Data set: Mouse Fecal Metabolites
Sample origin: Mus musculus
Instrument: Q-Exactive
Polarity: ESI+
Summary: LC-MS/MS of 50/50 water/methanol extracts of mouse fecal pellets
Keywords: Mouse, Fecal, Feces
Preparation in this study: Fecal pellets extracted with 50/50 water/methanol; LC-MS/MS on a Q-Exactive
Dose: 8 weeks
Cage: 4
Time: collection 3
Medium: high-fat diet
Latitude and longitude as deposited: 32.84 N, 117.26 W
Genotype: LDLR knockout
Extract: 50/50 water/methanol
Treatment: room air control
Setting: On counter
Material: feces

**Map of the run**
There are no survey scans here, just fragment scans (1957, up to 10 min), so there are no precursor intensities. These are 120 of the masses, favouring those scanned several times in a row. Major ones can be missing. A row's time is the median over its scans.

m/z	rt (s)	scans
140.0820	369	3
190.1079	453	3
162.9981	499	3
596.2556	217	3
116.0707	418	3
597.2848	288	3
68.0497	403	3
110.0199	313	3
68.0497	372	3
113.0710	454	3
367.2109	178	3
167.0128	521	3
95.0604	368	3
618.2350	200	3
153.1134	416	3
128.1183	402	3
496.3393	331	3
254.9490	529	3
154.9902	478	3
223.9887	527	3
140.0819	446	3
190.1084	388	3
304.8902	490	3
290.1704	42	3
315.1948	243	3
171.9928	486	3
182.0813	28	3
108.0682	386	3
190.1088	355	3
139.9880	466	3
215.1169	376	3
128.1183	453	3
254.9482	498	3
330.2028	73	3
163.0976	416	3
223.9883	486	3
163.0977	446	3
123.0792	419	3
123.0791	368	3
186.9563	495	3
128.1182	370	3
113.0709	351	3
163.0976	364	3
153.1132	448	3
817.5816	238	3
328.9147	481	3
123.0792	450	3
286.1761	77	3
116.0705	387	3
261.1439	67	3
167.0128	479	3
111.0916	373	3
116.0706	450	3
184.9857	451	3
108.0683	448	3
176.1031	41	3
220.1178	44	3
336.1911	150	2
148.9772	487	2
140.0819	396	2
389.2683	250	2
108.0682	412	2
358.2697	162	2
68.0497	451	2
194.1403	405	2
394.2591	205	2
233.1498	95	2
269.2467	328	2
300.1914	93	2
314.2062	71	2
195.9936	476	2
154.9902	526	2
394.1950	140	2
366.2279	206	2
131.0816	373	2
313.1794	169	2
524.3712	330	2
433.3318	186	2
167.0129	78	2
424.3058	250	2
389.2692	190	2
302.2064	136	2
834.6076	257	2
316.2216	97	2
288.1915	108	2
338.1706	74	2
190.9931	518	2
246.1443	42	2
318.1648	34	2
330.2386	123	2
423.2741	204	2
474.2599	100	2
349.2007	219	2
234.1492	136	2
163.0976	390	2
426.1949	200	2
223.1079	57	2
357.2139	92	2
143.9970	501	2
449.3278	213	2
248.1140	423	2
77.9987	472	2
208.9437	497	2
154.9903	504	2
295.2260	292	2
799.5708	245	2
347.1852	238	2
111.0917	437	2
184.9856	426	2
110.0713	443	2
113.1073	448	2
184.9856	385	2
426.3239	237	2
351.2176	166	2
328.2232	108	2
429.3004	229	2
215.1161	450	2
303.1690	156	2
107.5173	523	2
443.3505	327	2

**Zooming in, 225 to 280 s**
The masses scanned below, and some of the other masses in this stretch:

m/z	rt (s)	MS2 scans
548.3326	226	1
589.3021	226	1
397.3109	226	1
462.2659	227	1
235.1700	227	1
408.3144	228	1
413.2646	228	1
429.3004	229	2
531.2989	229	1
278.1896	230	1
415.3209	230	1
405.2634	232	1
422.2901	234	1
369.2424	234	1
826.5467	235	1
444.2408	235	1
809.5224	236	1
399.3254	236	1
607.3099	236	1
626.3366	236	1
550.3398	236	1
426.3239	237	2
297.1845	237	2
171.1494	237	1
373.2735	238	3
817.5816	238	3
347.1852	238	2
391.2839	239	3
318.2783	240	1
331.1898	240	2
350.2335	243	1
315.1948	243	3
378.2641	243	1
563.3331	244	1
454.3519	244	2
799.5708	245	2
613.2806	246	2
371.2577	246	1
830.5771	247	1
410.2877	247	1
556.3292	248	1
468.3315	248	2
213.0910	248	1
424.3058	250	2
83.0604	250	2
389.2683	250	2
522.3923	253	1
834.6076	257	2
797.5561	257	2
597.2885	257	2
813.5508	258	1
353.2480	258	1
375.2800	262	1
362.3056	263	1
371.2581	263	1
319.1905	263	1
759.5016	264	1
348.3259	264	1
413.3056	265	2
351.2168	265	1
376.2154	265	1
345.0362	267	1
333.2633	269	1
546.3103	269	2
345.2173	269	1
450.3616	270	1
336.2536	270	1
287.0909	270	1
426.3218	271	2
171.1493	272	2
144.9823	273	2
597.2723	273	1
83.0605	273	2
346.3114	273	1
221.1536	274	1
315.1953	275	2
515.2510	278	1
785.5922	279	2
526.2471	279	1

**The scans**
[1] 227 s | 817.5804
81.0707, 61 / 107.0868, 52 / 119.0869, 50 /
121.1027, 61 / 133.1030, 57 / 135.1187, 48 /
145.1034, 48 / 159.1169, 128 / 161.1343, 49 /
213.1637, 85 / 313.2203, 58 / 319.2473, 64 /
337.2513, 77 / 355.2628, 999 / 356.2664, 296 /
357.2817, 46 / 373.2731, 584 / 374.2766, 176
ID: Composition C48H81O10+; not identified further. (p = 1.00). Likely class: Steroids and steroid derivatives.
Annotated peaks:
- 373.2731 C24H37O3+
- 357.2817 C24H37O2+
- 355.2628 C24H35O2+
- 337.2513 C24H33O+
- 319.2473 C17H35O5+
- 213.1637 C16H21+
- 159.1169 C12H15+
- 107.0868 C8H11+
- 81.0707 C6H9+

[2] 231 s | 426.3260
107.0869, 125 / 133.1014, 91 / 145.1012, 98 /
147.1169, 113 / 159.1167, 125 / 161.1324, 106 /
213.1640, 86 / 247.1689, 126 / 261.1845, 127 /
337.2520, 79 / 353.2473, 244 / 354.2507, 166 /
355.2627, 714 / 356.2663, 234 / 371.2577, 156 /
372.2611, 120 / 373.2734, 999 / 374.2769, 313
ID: Low-mass fragments fit 161.1324 C12H17+, 159.1167 C12H15+, 147.1169 C11H15+, 145.1012 C11H13+, 133.1014 C10H13+. No formula scored well. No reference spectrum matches.

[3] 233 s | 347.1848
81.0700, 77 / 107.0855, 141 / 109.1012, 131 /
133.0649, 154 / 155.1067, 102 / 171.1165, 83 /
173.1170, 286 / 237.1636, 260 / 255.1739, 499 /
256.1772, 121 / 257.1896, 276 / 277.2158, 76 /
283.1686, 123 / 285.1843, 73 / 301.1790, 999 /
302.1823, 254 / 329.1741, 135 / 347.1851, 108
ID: Likely formula C20H26O5 ([M+H]+, ion C20H27O5+). (p = 0.94).
Annotated peaks:
- 347.1851 precursor
- 329.1741 C20H25O4+ (H2O lost)
- 301.1790 C19H25O3+ (CH2O2 lost)
- 285.1843 C19H25O2+ (CH2O3 lost)
- 283.1686 C19H23O2+ (CH2O2 + H2O lost)
- 257.1896 C18H25O+ (C2H2O4 lost)
- 255.1739 C18H23O+ (C2H4O4 lost)
- 237.1636 C18H21+ (C2H6O5 lost)
- 173.1170 C9H17O3+ (C11H10O2 lost)
- 171.1165 C13H15+ (C7H12O5 lost)
- 155.1067 C9H15O2+ (C11H12O3 lost)
- 133.0649 C9H9O+
- 109.1012 C8H13+
- 107.0855 C8H11+
- 81.0700 C6H9+

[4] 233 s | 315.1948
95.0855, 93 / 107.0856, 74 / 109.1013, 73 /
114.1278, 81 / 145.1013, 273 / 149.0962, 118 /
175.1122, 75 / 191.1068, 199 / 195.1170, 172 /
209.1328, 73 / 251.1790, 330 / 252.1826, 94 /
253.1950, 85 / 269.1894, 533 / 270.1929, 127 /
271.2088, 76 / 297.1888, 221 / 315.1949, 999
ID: Composition C20H27O3+; not identified further. (p = 1.00). Likely class: Prenol lipids.
Structure candidates, most likely first:
- CC(C)(O)c1ccc2c(c1)C(O)CC1C(C)(C(=O)O)CCCC21C as [M+H-H2O]+, p=0.27
- 15-Hydroxy-6-en-dehydroabietic acid, CC(C)(O)c1ccc2c(c1)C=CC1C(C)(C(=O)O)CCCC21C as [M+H]+, p=0.04
- CC(C)(O)c1ccc2c(c1)CCC1C(C)(C(=O)O)CCC(O)C21C as [M+H-H2O]+, p=0.03
- something else, p=0.66
Annotated peaks:
- 315.1949 precursor
- 269.1894 C19H25O+ (CH2O2 lost)
- 253.1950 C19H25+ (CH2O3 lost)
- 251.1790 C19H23+ (CH2O2 + H2O lost)
- 209.1328 C16H17+ (C4H10O3 lost)
- 195.1170 C15H15+ (C5H12O3 lost)
- 191.1068 C12H15O2+ (C8H12O lost)
- 175.1122 C12H15O+ (C8H12O2 lost)
- 149.0962 C10H13O+ (C10H14O2 lost)
- 145.1013 C11H13+ (C9H14O3 lost)
- 109.1013 C8H13+
- 107.0856 C8H11+
- 95.0855 C7H11+

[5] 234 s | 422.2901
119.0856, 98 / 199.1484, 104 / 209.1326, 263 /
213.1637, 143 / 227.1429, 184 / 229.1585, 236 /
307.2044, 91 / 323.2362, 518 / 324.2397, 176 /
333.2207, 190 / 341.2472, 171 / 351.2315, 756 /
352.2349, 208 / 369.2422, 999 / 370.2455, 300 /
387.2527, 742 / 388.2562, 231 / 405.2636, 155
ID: [M+NH4]+ of C24H36O5; a weak lead is 3a-7,12-diketo-cholanic-acid, CC(CCC(=O)O)C1CCC2C3C(=O)CC4CC(O)CCC4(C)C3CC(=O)C12C or something close to it. (p = 0.65). Likely class: Steroids and steroid derivatives.
Structure candidates for C24H36O5 [M+NH4]+, most likely first:
- 3a-7,12-diketo-cholanic-acid, CC(CCC(=O)O)C1CCC2C3C(=O)CC4CC(O)CCC4(C)C3CC(=O)C12C, p=0.34
- 3alpha-Hydroxy-1,7-dioxo-5beta-cholan-24-oic Acid, CC(CCC(=O)O)C1CCC2C3C(=O)CC4CC(O)CC(=O)C4(C)C3CCC12C, p=0.05
- CC(CCC(=O)O)C1CCC2C3CC(=O)C4CC(=O)CCC4(C)C3CC(O)C12C, p=0.03
- something else, p=0.58
Annotated peaks:
- 405.2636 C24H37O5+ (NH3 lost)
- 387.2527 C24H35O4+ (H2O + NH3 lost)
- 369.2422 C24H33O3+ (2 H2O + NH3 lost)
- 351.2315 C24H31O2+
- 341.2472 C23H33O2+
- 333.2207 C24H29O+
- 323.2362 C23H31O+
- 307.2044 C22H27O+
- 229.1585 C16H21O+ (C8H19NO4 lost)
- 227.1429 C16H19O+
- 213.1637 C16H21+
- 209.1326 C16H17+
- 199.1484 C15H19+
- 119.0856 C9H11+

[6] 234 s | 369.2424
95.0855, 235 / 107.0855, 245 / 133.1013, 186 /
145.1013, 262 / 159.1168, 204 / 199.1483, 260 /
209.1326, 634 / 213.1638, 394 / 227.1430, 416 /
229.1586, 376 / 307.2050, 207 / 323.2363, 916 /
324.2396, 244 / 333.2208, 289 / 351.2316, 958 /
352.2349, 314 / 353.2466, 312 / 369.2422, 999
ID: Comes out with scan 5, and the two masses fit one molecule, C24H36O5, as [M+NH4]+ there and [M+H-2H2O]+ here. The ion is then C24H33O3+.
Annotated peaks:
- 369.2422 precursor
- 351.2316 C24H31O2+ (H2O lost)
- 333.2208 C24H29O+ (2 H2O lost)
- 323.2363 C23H31O+ (CH2O2 lost)
- 307.2050 C22H27O+ (C2H6O2 lost)
- 229.1586 C16H21O+ (C8H12O2 lost)
- 227.1430 C16H19O+ (C8H14O2 lost)
- 213.1638 C16H21+ (C8H12O3 lost)
- 209.1326 C16H17+ (C8H16O3 lost)
- 199.1483 C15H19+ (C9H14O3 lost)
- 159.1168 C12H15+
- 145.1013 C11H13+
- 133.1013 C10H13+
- 107.0855 C8H11+
- 95.0855 C7H11+

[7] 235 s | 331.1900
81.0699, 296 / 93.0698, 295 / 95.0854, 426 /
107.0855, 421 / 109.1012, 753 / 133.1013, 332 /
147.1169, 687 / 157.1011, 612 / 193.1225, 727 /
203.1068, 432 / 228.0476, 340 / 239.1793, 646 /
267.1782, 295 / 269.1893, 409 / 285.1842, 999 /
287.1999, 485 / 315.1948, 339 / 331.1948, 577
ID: Precursor loses CO2 to 287.1999, CH2O2 to 285.1842. Ranked ion formulas (unconfirmed): C20H27O4+ 0.88. Assuming C20H27O4+: fragment formulas: 287.1999 C19H27O2+, 285.1842 C19H25O2+, 269.1893 C19H25O+, 239.1793 C18H23+, 203.1068 C13H15O2+, 193.1225 C12H17O2+, 157.1011 C12H13+, 147.1169 C11H15+, 133.1013 C10H13+, 109.1012 C8H13+, 107.0855 C8H11+, 95.0854 C7H11+, 93.0698 C7H9+, 81.0699 C6H9+. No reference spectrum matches. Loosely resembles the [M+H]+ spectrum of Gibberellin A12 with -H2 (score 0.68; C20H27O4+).

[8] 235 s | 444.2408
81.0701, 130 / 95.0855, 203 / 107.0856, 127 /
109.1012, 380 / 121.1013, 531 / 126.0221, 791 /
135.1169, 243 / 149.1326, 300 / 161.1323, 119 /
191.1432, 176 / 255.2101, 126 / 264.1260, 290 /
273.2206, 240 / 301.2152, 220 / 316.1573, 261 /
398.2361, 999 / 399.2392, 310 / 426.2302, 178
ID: Likely formula C22H37NO6S ([M+H]+, ion C22H38NO6S+). (p = 0.86). Likely class: Prenol lipids.
Annotated peaks:
- 426.2302 C22H36NO5S+ (H2O lost)
- 398.2361 C21H36NO4S+ (CH2O2 lost)
- 316.1573 C15H26NO4S+ (C7H12O2 lost)
- 301.2152 C20H29O2+
- 273.2206 C19H29O+ (C3H9NO5S lost)
- 264.1260 C11H22NO4S+ (C11H16O2 lost)
- 255.2101 C19H27+
- 191.1432 C13H19O+
- 161.1323 C12H17+
- 149.1326 C11H17+
- 135.1169 C10H15+
- 126.0221 C2H8NO3S+
- 121.1013 C9H13+
- 109.1012 C8H13+
- 107.0856 C8H11+
- 95.0855 C7H11+
- 81.0701 C6H9+

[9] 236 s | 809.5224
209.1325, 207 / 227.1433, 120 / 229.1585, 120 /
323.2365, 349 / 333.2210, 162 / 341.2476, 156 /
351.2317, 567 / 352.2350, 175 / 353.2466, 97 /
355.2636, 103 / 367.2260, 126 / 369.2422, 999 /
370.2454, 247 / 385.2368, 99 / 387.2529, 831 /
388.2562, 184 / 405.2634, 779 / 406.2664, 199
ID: Elutes with scan 5, and together they fit one molecule, C24H36O5, as [M+NH4]+ there and [2M+H]+ here. The ion is then C48H73O10+.
Annotated peaks:
- 405.2634 C24H37O5+
- 387.2529 C24H35O4+
- 385.2368 C24H33O4+
- 369.2422 C24H33O3+
- 367.2260 C24H31O3+
- 355.2636 C24H35O2+
- 353.2466 C24H33O2+
- 351.2317 C24H31O2+
- 341.2476 C23H33O2+
- 333.2210 C24H29O+
- 323.2365 C23H31O+
- 229.1585 C16H21O+
- 227.1433 C16H19O+
- 209.1325 C16H17+

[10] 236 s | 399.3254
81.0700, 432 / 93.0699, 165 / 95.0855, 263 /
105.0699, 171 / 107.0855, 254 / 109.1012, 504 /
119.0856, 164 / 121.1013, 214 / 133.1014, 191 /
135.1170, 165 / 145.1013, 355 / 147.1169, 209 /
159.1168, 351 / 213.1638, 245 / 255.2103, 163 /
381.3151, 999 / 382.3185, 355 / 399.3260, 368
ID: Composition C27H43O2+; not identified further. (p = 1.00).
Annotated peaks:
- 399.3260 precursor
- 381.3151 C27H41O+ (H2O lost)
- 255.2103 C19H27+ (C8H16O2 lost)
- 213.1638 C16H21+ (C11H22O2 lost)
- 159.1168 C12H15+
- 147.1169 C11H15+
- 145.1013 C11H13+
- 135.1170 C10H15+
- 133.1014 C10H13+
- 121.1013 C9H13+
- 119.0856 C9H11+
- 109.1012 C8H13+
- 107.0855 C8H11+
- 105.0699 C8H9+
- 95.0855 C7H11+
- 93.0699 C7H9+
- 81.0700 C6H9+

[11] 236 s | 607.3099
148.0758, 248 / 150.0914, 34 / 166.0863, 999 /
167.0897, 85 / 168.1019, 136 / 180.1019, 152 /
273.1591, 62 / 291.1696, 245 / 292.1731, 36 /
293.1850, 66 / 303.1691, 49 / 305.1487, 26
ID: Composition C33H43N4O7+; not identified further. (p = 0.97). Likely class: Tetrapyrroles and derivatives.
Annotated peaks:
- 303.1691 C17H23N2O3+
- 293.1850 C16H25N2O3+
- 291.1696 C16H23N2O3+
- 273.1591 C16H21N2O2+
- 180.1019 C10H14NO2+
- 168.1019 C9H14NO2+
- 166.0863 C9H12NO2+
- 148.0758 C9H10NO+

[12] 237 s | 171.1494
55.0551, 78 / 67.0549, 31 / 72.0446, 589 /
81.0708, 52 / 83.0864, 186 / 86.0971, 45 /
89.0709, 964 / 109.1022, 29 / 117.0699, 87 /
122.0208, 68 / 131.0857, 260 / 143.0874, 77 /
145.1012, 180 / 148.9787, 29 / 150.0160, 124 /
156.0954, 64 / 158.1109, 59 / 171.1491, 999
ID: [M+H]+ of C9H18N2O; best candidate, uncertain: 3-Cyclohexyl-1,1-dimethylurea, CN(C)C(=O)NC1CCCCC1. (p = 0.62).
Structure candidates for C9H18N2O [M+H]+, most likely first:
- 3-Cyclohexyl-1,1-dimethylurea, CN(C)C(=O)NC1CCCCC1, p=0.62
- something else, p=0.38
Annotated peaks:
- 171.1491 precursor
- 89.0709 C3H9N2O+ (C6H10 lost)
- 86.0971 C5H12N+ (C4H7NO lost)
- 83.0864 C6H11+ (C3H8N2O lost)
- 81.0708 C6H9+ (C3H10N2O lost)
- 72.0446 C3H6NO+ (C6H13N lost)
- 55.0551 C4H7+ (C5H12N2O lost)

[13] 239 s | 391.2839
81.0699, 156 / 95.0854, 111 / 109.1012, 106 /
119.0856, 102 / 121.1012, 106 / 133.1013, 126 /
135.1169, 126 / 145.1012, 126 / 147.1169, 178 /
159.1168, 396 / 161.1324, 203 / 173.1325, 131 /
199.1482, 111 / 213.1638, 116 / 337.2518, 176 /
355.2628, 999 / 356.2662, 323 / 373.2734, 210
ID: Likely cholic acid, CC(CCC(=O)O)C1CCC2C3C(O)CC4CC(O)CCC4(C)C3CC(O)C12C or a close isomer (C24H40O5, [M+H-H2O]+). (p = 0.74). Likely class: Steroids and steroid derivatives.
Structure candidates, most likely first:
- cholic acid, CC(CCC(=O)O)C1CCC2C3C(O)CC4CC(O)CCC4(C)C3CC(O)C12C as [M+H-H2O]+, p=0.35
- CC(CCC(=O)O)C1CCC2C3CCC4CC(O)CCC4(C)C34OC4CC12C as [M+H]+, p=0.04
- 3beta-Hydroxy-11-oxo-5beta-cholan-24-oic Acid, CC(CCC(=O)O)C1CCC2C3CCC4CC(O)CCC4(C)C3C(=O)CC12C as [M+H]+, p=0.04
- CC(CCC(=O)O)C1CCC2C3C(O)CC4CC(O)CCC4(C)C3C(O)CC12C as [M+H-H2O]+, p=0.04
- 3alpha,12alpha,15alpha-Trihydroxy-5beta-cholan-24-oic Acid, CC(CCC(=O)O)C1CC(O)C2C3CCC4CC(O)CCC4(C)C3CC(O)C12C as [M+H-H2O]+, p=0.04
- something else, p=0.49
Annotated peaks:
- 373.2734 C24H37O3+ (H2O lost)
- 355.2628 C24H35O2+ (2 H2O lost)
- 337.2518 C24H33O+ (3 H2O lost)
- 213.1638 C16H21+ (C8H18O4 lost)
- 199.1482 C15H19+ (C9H20O4 lost)
- 173.1325 C13H17+
- 161.1324 C12H17+
- 159.1168 C12H15+
- 147.1169 C11H15+
- 145.1012 C11H13+
- 135.1169 C10H15+
- 133.1013 C10H13+
- 121.1012 C9H13+
- 119.0856 C9H11+
- 109.1012 C8H13+
- 95.0854 C7H11+
- 81.0699 C6H9+

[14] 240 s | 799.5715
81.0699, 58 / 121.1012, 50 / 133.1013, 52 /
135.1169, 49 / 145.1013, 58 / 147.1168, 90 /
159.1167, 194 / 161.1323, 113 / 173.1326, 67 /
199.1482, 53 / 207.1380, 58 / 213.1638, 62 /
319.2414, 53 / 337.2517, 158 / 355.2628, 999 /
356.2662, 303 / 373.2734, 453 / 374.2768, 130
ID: Tentative composition C48H79O9+. Another ion of the same compound would help confirm this. (p = 0.64).
Annotated peaks:
- 373.2734 C24H37O3+
- 355.2628 C24H35O2+
- 337.2517 C24H33O+
- 319.2414 C24H31+
- 213.1638 C16H21+
- 207.1380 C13H19O2+
- 199.1482 C15H19+
- 173.1326 C13H17+
- 161.1323 C12H17+
- 159.1167 C12H15+
- 147.1168 C11H15+
- 145.1013 C11H13+
- 135.1169 C10H15+
- 133.1013 C10H13+
- 121.1012 C9H13+
- 81.0699 C6H9+

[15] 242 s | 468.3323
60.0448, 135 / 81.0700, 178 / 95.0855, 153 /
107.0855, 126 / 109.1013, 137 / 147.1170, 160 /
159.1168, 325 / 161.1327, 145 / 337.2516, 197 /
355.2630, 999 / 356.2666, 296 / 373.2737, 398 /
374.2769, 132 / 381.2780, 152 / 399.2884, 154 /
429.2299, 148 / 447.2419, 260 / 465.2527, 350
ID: Likely formula C26H42O6 ([M+NH4]+, ion C26H46NO6+). (p = 0.85).
Annotated peaks:
- 373.2737 C24H37O3+
- 355.2630 C24H35O2+
- 337.2516 C24H33O+
- 161.1327 C12H17+
- 159.1168 C12H15+
- 147.1170 C11H15+
- 109.1013 C8H13+
- 107.0855 C8H11+
- 95.0855 C7H11+
- 81.0700 C6H9+

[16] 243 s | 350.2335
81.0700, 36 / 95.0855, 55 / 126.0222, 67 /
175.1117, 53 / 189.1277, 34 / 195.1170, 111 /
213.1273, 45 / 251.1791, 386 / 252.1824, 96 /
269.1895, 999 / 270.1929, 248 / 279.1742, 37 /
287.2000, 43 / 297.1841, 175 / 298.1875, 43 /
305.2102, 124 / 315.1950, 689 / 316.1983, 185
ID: [M+NH4]+ of C20H28O4; a weak lead is CC(C)(O)c1ccc2c(c1)C(O)CC1C(C)(C(=O)O)CCCC21C or something close to it. (p = 0.65).
Structure candidates for C20H28O4 [M+NH4]+, most likely first:
- CC(C)(O)c1ccc2c(c1)C(O)CC1C(C)(C(=O)O)CCCC21C, p=0.28
- CC(CO)c1ccc2c(c1)C(O)CC1C(C)(C(=O)O)CCCC21C, p=0.12
- 1beta,7beta-Dihydroxydehydroabietic acid, CC(C)c1ccc2c(c1)C(O)CC1C(C)(C(=O)O)CCC(O)C21C, p=0.05
- CC(C)(O)c1ccc2c(c1)CCC1C(C)(C(=O)O)CCC(O)C21C, p=0.03
- CC(O)(CO)c1ccc2c(c1)CCC1C(C)(C(=O)O)CCCC21C, p=0.03
- something else, p=0.49
Annotated peaks:
- 315.1950 C20H27O3+ (H2O + NH3 lost)
- 305.2102 C19H29O3+ (CH3NO lost)
- 297.1841 C20H25O2+ (2 H2O + NH3 lost)
- 287.2000 C19H27O2+ (CH5NO2 lost)
- 269.1895 C19H25O+
- 251.1791 C19H23+
- 175.1117 C12H15O+ (C8H17NO3 lost)
- 95.0855 C7H11+

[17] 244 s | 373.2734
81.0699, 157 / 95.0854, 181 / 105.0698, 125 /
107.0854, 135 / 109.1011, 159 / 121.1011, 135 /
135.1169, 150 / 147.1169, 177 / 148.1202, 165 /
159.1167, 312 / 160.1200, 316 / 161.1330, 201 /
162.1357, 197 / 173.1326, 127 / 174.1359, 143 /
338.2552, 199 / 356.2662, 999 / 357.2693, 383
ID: Tentative composition C24H37O3+. Much of the strong signal is not assigned to this ion.

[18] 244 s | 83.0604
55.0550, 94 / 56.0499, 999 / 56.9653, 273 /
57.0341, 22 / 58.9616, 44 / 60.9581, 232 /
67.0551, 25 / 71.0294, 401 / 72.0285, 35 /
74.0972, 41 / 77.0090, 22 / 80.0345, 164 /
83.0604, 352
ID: Composition C4H7N2+; not identified further. This scan alone may not settle the call.

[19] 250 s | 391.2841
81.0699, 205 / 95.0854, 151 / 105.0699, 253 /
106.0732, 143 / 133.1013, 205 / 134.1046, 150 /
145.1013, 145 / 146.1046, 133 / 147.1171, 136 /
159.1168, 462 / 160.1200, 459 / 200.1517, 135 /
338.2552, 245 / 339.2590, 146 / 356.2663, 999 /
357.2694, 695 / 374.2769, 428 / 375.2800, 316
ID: Tentative composition C24H39O4+. Much of the strong signal is not assigned to this ion.

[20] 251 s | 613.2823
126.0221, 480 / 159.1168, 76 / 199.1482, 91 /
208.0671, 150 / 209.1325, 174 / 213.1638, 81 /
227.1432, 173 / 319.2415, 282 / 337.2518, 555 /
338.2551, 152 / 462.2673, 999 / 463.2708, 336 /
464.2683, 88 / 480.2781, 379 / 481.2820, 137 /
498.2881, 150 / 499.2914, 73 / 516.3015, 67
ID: [M+NH4]+ of C26H45NO10S2; a weak lead is 3-Sulfocholyltaurine, CC(CCC(=O)NCCS(=O)(=O)O)C1CCC2C3C(O)CC4CC(OS(=O)(=O)O)CCC4(C)C3CC(O)C12C or something close to it. (p = 0.52).
Structure candidates for C26H45NO10S2 [M+NH4]+, most likely first:
- 3-Sulfocholyltaurine, CC(CCC(=O)NCCS(=O)(=O)O)C1CCC2C3C(O)CC4CC(OS(=O)(=O)O)CCC4(C)C3CC(O)C12C, p=0.28
- CC(CCC(=O)NCCS(=O)(=O)O)C1CCC2C3C(OS(=O)(=O)O)CC4CC(O)CCC4(C)C3CC(O)C12C, p=0.14
- CC(CCC(=O)NCCS(=O)(=O)O)C1CCC2C3C(O)CC4CC(O)CCC4(C)C3CC(OS(=O)(=O)O)C12C (in silico), p=0.03
- something else, p=0.55
Annotated peaks:
- 516.3015 C26H46NO7S+ (H3NO3S lost)
- 498.2881 C23H48NO6S2+ (C3HNO4 lost)
- 227.1432 C16H19O+
- 213.1638 C16H21+
- 199.1482 C15H19+
- 159.1168 C12H15+
- 126.0221 C2H8NO3S+

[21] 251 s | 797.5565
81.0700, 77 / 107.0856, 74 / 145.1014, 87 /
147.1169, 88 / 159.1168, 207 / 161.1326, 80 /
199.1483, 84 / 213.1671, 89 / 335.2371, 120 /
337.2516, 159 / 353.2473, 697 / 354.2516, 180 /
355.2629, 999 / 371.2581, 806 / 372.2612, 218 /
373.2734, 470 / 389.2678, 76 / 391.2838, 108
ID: Low-mass fragments fit 161.1326 C12H17+, 159.1168 C12H15+, 147.1169 C11H15+, 145.1014 C11H13+, 107.0856 C8H11+, 81.0700 C6H9+. No formula scored well. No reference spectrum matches.

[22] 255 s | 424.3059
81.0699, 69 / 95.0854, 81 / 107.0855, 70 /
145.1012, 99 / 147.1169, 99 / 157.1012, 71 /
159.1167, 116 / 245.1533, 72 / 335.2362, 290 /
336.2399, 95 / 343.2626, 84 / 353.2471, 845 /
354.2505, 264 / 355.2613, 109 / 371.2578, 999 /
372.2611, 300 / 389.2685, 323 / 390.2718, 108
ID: Likely 3-alpha-7-beta-12-keto, CC(CCC(=O)O)C1CCC2C3C(O)CC4CC(O)CCC4(C)C3CC(=O)C12C or a close isomer (C24H38O5, [M+NH4]+). (p = 0.83). Likely class: Steroids and steroid derivatives.
Structure candidates for C24H38O5 [M+NH4]+, most likely first:
- 3-alpha-7-beta-12-keto, CC(CCC(=O)O)C1CCC2C3C(O)CC4CC(O)CCC4(C)C3CC(=O)C12C, p=0.46
- CC(CCC(=O)O)C1CCC2C3C(=O)C(O)C4CC(O)CCC4(C)C3CCC12C, p=0.05
- 3alpha,12beta-Dihydroxy-11-oxo-5beta-cholan-24-oic Acid, CC(CCC(=O)O)C1CCC2C3CCC4CC(O)CCC4(C)C3C(=O)C(O)C12C, p=0.04
- CC(CCC(=O)O)C1CCC2C3OC(=O)CC4CC(O)CCC4(C)C3CCC12C, p=0.03
- CC(CCC(=O)O)C1CC(=O)C2C3CCC4CC(O)CCC4(C)C3CC(O)C12C, p=0.03
- something else, p=0.39
Annotated peaks:
- 389.2685 C24H37O4+ (H2O + NH3 lost)
- 371.2578 C24H35O3+ (2 H2O + NH3 lost)
- 353.2471 C24H33O2+
- 343.2626 C23H35O2+
- 335.2362 C24H31O+
- 159.1167 C12H15+
- 157.1012 C12H13+
- 147.1169 C11H15+
- 145.1012 C11H13+
- 107.0855 C8H11+
- 95.0854 C7H11+
- 81.0699 C6H9+

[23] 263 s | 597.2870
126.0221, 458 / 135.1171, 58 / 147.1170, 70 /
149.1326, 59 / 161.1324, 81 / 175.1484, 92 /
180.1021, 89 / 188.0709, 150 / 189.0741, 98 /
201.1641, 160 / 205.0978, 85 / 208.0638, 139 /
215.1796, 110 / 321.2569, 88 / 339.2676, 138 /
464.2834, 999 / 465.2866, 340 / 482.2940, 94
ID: Likely Taurochenodeoxycholic acid 3-sulfate, CC(CCC(=O)NCCS(=O)(=O)O)C1CCC2C3C(O)CC4CC(OS(=O)(=O)O)CCC4(C)C3CCC12C or a close isomer (C26H45NO9S2, [M+NH4]+). (p = 0.89). Likely class: Steroids and steroid derivatives.
Structure candidates for C26H45NO9S2 [M+NH4]+, most likely first:
- Taurochenodeoxycholic acid 3-sulfate, CC(CCC(=O)NCCS(=O)(=O)O)C1CCC2C3C(O)CC4CC(OS(=O)(=O)O)CCC4(C)C3CCC12C, p=0.38
- Taurochenodeoxycholic acid 7-sulfate, CC(CCC(=O)NCCS(=O)(=O)O)C1CCC2C3C(OS(=O)(=O)O)CC4CC(O)CCC4(C)C3CCC12C, p=0.12
- taurodeoxycholic acid 3-sulfate, CC(CCC(=O)NCCS(=O)(=O)O)C1CCC2C3CCC4CC(OS(=O)(=O)O)CCC4(C)C3CC(O)C12C, p=0.09
- something else, p=0.41
Annotated peaks:
- 482.2940 C23H48NO5S2+ (C3HNO4 lost)
- 339.2676 C24H35O+
- 215.1796 C16H23+
- 208.0638 C7H14NO4S+
- 205.0978 C11H13N2O2+
- 201.1641 C15H21+
- 189.0741 C12H13S+
- 188.0709 C11H10NO2+
- 180.1021 C10H14NO2+
- 175.1484 C13H19+
- 161.1324 C12H17+
- 149.1326 C11H17+
- 147.1170 C11H15+
- 135.1171 C10H15+
- 126.0221 C2H8NO3S+

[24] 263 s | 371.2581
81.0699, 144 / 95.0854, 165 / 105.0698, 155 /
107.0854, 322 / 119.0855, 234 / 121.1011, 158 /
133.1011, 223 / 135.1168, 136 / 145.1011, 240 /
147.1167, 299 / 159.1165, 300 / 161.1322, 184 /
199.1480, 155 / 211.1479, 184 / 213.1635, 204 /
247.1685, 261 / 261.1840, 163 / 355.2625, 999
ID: Composition C24H35O3+; not identified further. (p = 1.00). Likely class: Steroids and steroid derivatives.
Annotated peaks:
- 261.1840 C17H25O2+ (C7H10O lost)
- 247.1685 C16H23O2+ (C8H12O lost)
- 213.1635 C16H21+ (C8H14O3 lost)
- 211.1479 C16H19+ (C8H16O3 lost)
- 199.1480 C15H19+ (C9H16O3 lost)
- 161.1322 C12H17+
- 159.1165 C12H15+
- 147.1167 C11H15+
- 145.1011 C11H13+
- 135.1168 C10H15+
- 133.1011 C10H13+
- 121.1011 C9H13+
- 119.0855 C9H11+
- 107.0854 C8H11+
- 105.0698 C8H9+
- 95.0854 C7H11+
- 81.0699 C6H9+

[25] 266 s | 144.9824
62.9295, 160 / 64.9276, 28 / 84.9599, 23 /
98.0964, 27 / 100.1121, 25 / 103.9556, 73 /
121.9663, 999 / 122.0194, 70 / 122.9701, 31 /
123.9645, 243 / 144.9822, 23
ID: Reads as inorganic or metal-containing ion. (p = 0.80)

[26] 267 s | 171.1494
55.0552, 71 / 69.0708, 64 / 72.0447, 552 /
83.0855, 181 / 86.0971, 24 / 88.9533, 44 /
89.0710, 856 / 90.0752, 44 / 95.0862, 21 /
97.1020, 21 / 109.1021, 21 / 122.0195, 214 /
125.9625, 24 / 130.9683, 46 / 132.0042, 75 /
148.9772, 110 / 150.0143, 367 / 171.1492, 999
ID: [M+H]+ of C9H18N2O; best candidate, uncertain: 3-Cyclohexyl-1,1-dimethylurea, CN(C)C(=O)NC1CCCCC1. (p = 0.63). Likely class: Organic carbonic acids and derivatives.
Structure candidates for C9H18N2O [M+H]+, most likely first:
- 3-Cyclohexyl-1,1-dimethylurea, CN(C)C(=O)NC1CCCCC1, p=0.63
- something else, p=0.37
Annotated peaks:
- 171.1492 precursor
- 89.0710 C3H9N2O+ (C6H10 lost)
- 83.0855 C6H11+ (C3H8N2O lost)
- 72.0447 C3H6NO+ (C6H13N lost)
- 69.0708 C5H9+ (C4H10N2O lost)
- 55.0552 C4H7+ (C5H12N2O lost)

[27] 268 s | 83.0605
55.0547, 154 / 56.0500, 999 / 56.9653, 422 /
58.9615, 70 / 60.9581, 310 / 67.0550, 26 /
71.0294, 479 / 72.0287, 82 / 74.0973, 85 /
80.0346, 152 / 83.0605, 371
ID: Composition C4H7N2+; not identified further. This scan alone may not settle the call.

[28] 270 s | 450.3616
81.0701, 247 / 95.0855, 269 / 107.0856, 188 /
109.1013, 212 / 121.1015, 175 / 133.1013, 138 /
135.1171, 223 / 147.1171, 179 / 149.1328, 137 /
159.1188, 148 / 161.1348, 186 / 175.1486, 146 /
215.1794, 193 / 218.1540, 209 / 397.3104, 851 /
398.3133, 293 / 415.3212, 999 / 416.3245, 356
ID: Composition C27H48NO4+; not identified further. (p = 1.00). Likely class: Steroids and steroid derivatives.
Annotated peaks:
- 415.3212 C27H43O3+ (H2O + NH3 lost)
- 397.3104 C27H41O2+ (2 H2O + NH3 lost)
- 218.1540 C14H20NO+
- 215.1794 C16H23+
- 175.1486 C13H19+
- 149.1328 C11H17+
- 147.1171 C11H15+
- 135.1171 C10H15+
- 133.1013 C10H13+
- 121.1015 C9H13+
- 109.1013 C8H13+
- 107.0856 C8H11+
- 95.0855 C7H11+
- 81.0701 C6H9+

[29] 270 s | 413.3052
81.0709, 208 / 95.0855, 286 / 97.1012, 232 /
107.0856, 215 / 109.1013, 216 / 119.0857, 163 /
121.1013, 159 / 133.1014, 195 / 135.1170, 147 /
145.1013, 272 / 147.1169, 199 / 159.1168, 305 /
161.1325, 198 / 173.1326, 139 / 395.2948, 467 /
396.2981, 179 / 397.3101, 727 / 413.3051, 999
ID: Level 3: related to the [M+H-2H2O]+ ion of Latimerol, CC(CCCC(CO)CO)C1CCC2C3C(O)CC4CC(O)CCC4(C)C3CC(O)C12C, with -H4 (-4.0313 Da). Ion formula C27H41O3+. The scaffold is a hypothesis.
Annotated peaks:
- 413.3051 precursor
- 395.2948 C27H39O2+ (H2O lost)
- 173.1326 C13H17+
- 161.1325 C12H17+
- 159.1168 C12H15+
- 147.1169 C11H15+
- 145.1013 C11H13+
- 135.1170 C10H15+
- 133.1014 C10H13+
- 121.1013 C9H13+
- 119.0857 C9H11+
- 109.1013 C8H13+
- 107.0856 C8H11+
- 95.0855 C7H11+

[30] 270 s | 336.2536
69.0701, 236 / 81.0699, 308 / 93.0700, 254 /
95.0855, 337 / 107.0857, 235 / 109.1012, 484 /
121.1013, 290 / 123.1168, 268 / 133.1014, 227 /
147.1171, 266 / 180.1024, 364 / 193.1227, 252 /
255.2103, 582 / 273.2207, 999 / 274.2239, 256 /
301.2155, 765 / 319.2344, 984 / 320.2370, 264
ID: Composition C20H34NO3+; not identified further. (p = 1.00).
Annotated peaks:
- 301.2155 C20H29O2+ (H2O + NH3 lost)
- 273.2207 C19H29O+ (CH5NO2 lost)
- 255.2103 C19H27+
- 193.1227 C12H17O2+ (C8H17NO lost)
- 180.1024 C10H14NO2+ (C10H20O lost)
- 147.1171 C11H15+ (C9H19NO3 lost)
- 133.1014 C10H13+
- 123.1168 C9H15+
- 121.1013 C9H13+
- 109.1012 C8H13+
- 107.0857 C8H11+
- 95.0855 C7H11+
- 93.0700 C7H9+
- 81.0699 C6H9+
- 69.0701 C5H9+

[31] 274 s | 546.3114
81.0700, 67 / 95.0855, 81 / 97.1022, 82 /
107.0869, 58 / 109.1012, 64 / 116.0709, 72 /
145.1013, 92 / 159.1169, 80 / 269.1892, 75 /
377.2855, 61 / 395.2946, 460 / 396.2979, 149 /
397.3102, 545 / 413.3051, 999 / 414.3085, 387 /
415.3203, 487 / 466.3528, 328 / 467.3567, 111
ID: Tentative composition C27H48NO8S+. This scan alone may not settle the call. (p = 0.85).
Annotated peaks:
- 466.3528 C27H48NO5+ (SO3 lost)
- 413.3051 C24H45O3S+ (C3H3NO5 lost)
- 395.2946 C24H43O2S+ (C3H5NO6 lost)
- 377.2855 C24H41OS+ (C3H7NO7 lost)
- 269.1892 C19H25O+
- 159.1169 C12H15+
- 145.1013 C11H13+
- 109.1012 C8H13+
- 107.0869 C8H11+
- 97.1022 C7H13+
- 95.0855 C7H11+
- 81.0700 C6H9+

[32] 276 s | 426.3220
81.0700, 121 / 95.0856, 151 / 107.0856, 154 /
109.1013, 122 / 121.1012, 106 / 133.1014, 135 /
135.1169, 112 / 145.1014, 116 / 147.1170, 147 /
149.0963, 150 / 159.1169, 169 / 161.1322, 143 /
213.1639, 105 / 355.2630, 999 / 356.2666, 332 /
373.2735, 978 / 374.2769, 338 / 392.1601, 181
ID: cholic acid, CC(CCC(=O)O)C1CCC2C3C(O)CC4CC(O)CCC4(C)C3CC(O)C12C or a close isomer (C24H40O5, [M+NH4]+). (p = 0.97). Likely class: Steroids and steroid derivatives.
Structure candidates for C24H40O5 [M+NH4]+, most likely first:
- cholic acid, CC(CCC(=O)O)C1CCC2C3C(O)CC4CC(O)CCC4(C)C3CC(O)C12C, p=0.44
- Muricholic acid, CC(CCC(=O)O)C1CCC2C3C(O)C(O)C4CC(O)CCC4(C)C3CCC12C, p=0.10
- CC(CCC(=O)O)C1C(O)CC2C3C(O)CC4CCCCC4(C)C3CC(O)C21C, p=0.07
- CC(CCC(=O)O)C1CC(O)C2C3CCC4CC(O)CCC4(C)C3C(O)CC12C, p=0.05
- 1,3,12-Trihydroxycholan-24-oic acid, CC(CCC(=O)O)C1CCC2C3CCC4CC(O)CC(O)C4(C)C3CC(O)C12C, p=0.04
- something else, p=0.30
Annotated peaks:
- 373.2735 C24H37O3+ (2 H2O + NH3 lost)
- 355.2630 C24H35O2+
- 213.1639 C16H21+
- 161.1322 C12H17+
- 159.1169 C12H15+
- 149.0963 C10H13O+
- 147.1170 C11H15+
- 145.1014 C11H13+
- 135.1169 C10H15+
- 133.1014 C10H13+
- 121.1012 C9H13+
- 109.1013 C8H13+
- 107.0856 C8H11+
- 95.0856 C7H11+
- 81.0700 C6H9+

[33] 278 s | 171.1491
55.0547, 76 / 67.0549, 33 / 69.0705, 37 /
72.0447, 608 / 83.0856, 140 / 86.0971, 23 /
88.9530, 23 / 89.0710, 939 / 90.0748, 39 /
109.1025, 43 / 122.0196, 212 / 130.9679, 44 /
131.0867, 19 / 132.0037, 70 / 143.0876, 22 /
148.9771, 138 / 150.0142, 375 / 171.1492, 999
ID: [M+H]+ of C9H18N2O; best candidate, uncertain: 3-Cyclohexyl-1,1-dimethylurea, CN(C)C(=O)NC1CCCCC1. (p = 0.63). Likely class: Organic carbonic acids and derivatives.
Structure candidates for C9H18N2O [M+H]+, most likely first:
- 3-Cyclohexyl-1,1-dimethylurea, CN(C)C(=O)NC1CCCCC1, p=0.63
- something else, p=0.37
Annotated peaks:
- 171.1492 precursor
- 109.1025 C8H13+ (CH6N2O lost)
- 89.0710 C3H9N2O+ (C6H10 lost)
- 83.0856 C6H11+ (C3H8N2O lost)
- 72.0447 C3H6NO+ (C6H13N lost)
- 55.0547 C4H7+ (C5H12N2O lost)

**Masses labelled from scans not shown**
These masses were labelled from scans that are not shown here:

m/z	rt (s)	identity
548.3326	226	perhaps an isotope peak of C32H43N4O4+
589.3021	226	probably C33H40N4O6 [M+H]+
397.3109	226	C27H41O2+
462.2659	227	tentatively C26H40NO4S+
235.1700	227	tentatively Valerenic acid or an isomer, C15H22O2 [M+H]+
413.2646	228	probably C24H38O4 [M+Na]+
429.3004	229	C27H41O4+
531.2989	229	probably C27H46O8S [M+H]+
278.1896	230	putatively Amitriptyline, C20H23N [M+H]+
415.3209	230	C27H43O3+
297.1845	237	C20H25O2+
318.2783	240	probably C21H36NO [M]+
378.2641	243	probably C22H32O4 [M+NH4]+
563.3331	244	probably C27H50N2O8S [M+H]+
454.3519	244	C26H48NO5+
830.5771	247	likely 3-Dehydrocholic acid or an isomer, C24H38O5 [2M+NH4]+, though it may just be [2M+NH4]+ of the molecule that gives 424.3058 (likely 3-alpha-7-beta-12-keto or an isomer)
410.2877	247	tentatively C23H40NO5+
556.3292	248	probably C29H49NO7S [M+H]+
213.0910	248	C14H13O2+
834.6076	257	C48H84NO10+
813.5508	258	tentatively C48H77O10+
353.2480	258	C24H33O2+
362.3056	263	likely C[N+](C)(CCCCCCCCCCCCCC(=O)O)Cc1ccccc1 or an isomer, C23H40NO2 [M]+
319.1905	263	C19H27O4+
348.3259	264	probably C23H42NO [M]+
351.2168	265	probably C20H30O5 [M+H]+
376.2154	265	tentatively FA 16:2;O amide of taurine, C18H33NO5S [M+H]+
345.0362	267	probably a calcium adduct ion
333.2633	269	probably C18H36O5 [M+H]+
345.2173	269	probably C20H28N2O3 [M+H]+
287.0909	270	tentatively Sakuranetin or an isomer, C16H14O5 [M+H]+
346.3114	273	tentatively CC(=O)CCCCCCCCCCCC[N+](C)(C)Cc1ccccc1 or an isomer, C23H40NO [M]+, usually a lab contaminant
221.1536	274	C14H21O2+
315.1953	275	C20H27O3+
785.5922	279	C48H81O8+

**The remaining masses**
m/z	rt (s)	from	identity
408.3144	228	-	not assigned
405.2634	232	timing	probably [M+H]+ of the molecule that gives 422.2901 (tentatively 3a-7,12-diketo-cholanic-acid or an isomer)
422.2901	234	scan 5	tentatively 3a-7,12-diketo-cholanic-acid or an isomer, C24H36O5 [M+NH4]+
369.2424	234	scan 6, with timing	probably [M+H-2H2O]+ of the molecule that gives 422.2901 (tentatively 3a-7,12-diketo-cholanic-acid or an isomer)
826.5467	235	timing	probably [2M+NH4]+ of the molecule that gives 422.2901 (tentatively 3a-7,12-diketo-cholanic-acid or an isomer)
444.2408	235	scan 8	probably C22H37NO6S [M+H]+
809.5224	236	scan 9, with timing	probably [2M+H]+ of the molecule that gives 422.2901 (tentatively 3a-7,12-diketo-cholanic-acid or an isomer)
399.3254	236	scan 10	C27H43O2+
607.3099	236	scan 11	C33H43N4O7+
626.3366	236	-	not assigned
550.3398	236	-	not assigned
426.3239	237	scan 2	not assigned
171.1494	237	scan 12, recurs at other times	tentatively 3-Cyclohexyl-1,1-dimethylurea, C9H18N2O [M+H]+ (perhaps background, or a peak's tail)
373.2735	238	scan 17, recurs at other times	tentatively C24H37O3+ (the spectrum may be mixed) (perhaps background, or a peak's tail)
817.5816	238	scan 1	C48H81O10+
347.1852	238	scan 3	probably C20H26O5 [M+H]+
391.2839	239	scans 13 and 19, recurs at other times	likely cholic acid or an isomer, C24H40O5 [M+H-H2O]+ (perhaps background, or a peak's tail)
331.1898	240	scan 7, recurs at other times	not assigned (perhaps background, or a peak's tail)
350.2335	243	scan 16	tentatively CC(C)(O)c1ccc2c(c1)C(O)CC1C(C)(C(=O)O)CCCC21C or an isomer, C20H28O4 [M+NH4]+
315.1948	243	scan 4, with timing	probably [M+H-H2O]+ of the molecule that gives 350.2335 (C20H28O4)
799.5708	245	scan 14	tentatively C48H79O9+
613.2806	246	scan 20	tentatively 3-Sulfocholyltaurine or an isomer, C26H45NO10S2 [M+NH4]+
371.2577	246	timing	probably [M+H-2H2O]+ of the molecule that gives 424.3058 (likely 3-alpha-7-beta-12-keto or an isomer)
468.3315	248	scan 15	probably C26H42O6 [M+NH4]+
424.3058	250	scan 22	likely 3-alpha-7-beta-12-keto or an isomer, C24H38O5 [M+NH4]+
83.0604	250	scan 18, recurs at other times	probably C4H7N2+ (perhaps background, or a peak's tail)
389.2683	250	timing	probably [M+H-H2O]+ of the molecule that gives 424.3058 (likely 3-alpha-7-beta-12-keto or an isomer)
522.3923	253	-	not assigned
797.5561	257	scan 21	not assigned
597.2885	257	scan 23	likely Taurochenodeoxycholic acid 3-sulfate or an isomer, C26H45NO9S2 [M+NH4]+
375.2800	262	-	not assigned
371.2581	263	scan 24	C24H35O3+
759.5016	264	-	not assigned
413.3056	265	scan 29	C27H41O3+
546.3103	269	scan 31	tentatively C27H48NO8S+
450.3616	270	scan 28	C27H48NO4+
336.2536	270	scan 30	C20H34NO3+
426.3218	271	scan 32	cholic acid or an isomer, C24H40O5 [M+NH4]+
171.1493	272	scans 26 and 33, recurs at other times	tentatively 3-Cyclohexyl-1,1-dimethylurea, C9H18N2O [M+H]+ (perhaps background, or a peak's tail)
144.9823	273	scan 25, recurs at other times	probably an inorganic or metal-containing ion (perhaps background, or a peak's tail)
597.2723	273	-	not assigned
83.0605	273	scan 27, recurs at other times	probably C4H7N2+ (perhaps background, or a peak's tail)
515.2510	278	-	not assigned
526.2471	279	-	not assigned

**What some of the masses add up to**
- At 234 s, 5 masses probably come from one molecule, tentatively 3a-7,12-diketo-cholanic-acid or an isomer (C24H36O5): 422.2901 [M+NH4]+, 405.2634 [M+H]+, 369.2424 [M+H-2H2O]+, 809.5224 [2M+H]+ and 826.5467 [2M+NH4]+.
- At 243 s, 2 masses probably come from one molecule, tentatively CC(C)(O)c1ccc2c(c1)C(O)CC1C(C)(C(=O)O)CCCC21C or an isomer (C20H28O4): 350.2335 [M+NH4]+ and 315.1948 [M+H-H2O]+.
- At 250 s, 3 masses probably come from one molecule, likely 3-alpha-7-beta-12-keto or an isomer (C24H38O5): 424.3058 [M+NH4]+, 389.2683 [M+H-H2O]+ and 371.2577 [M+H-2H2O]+.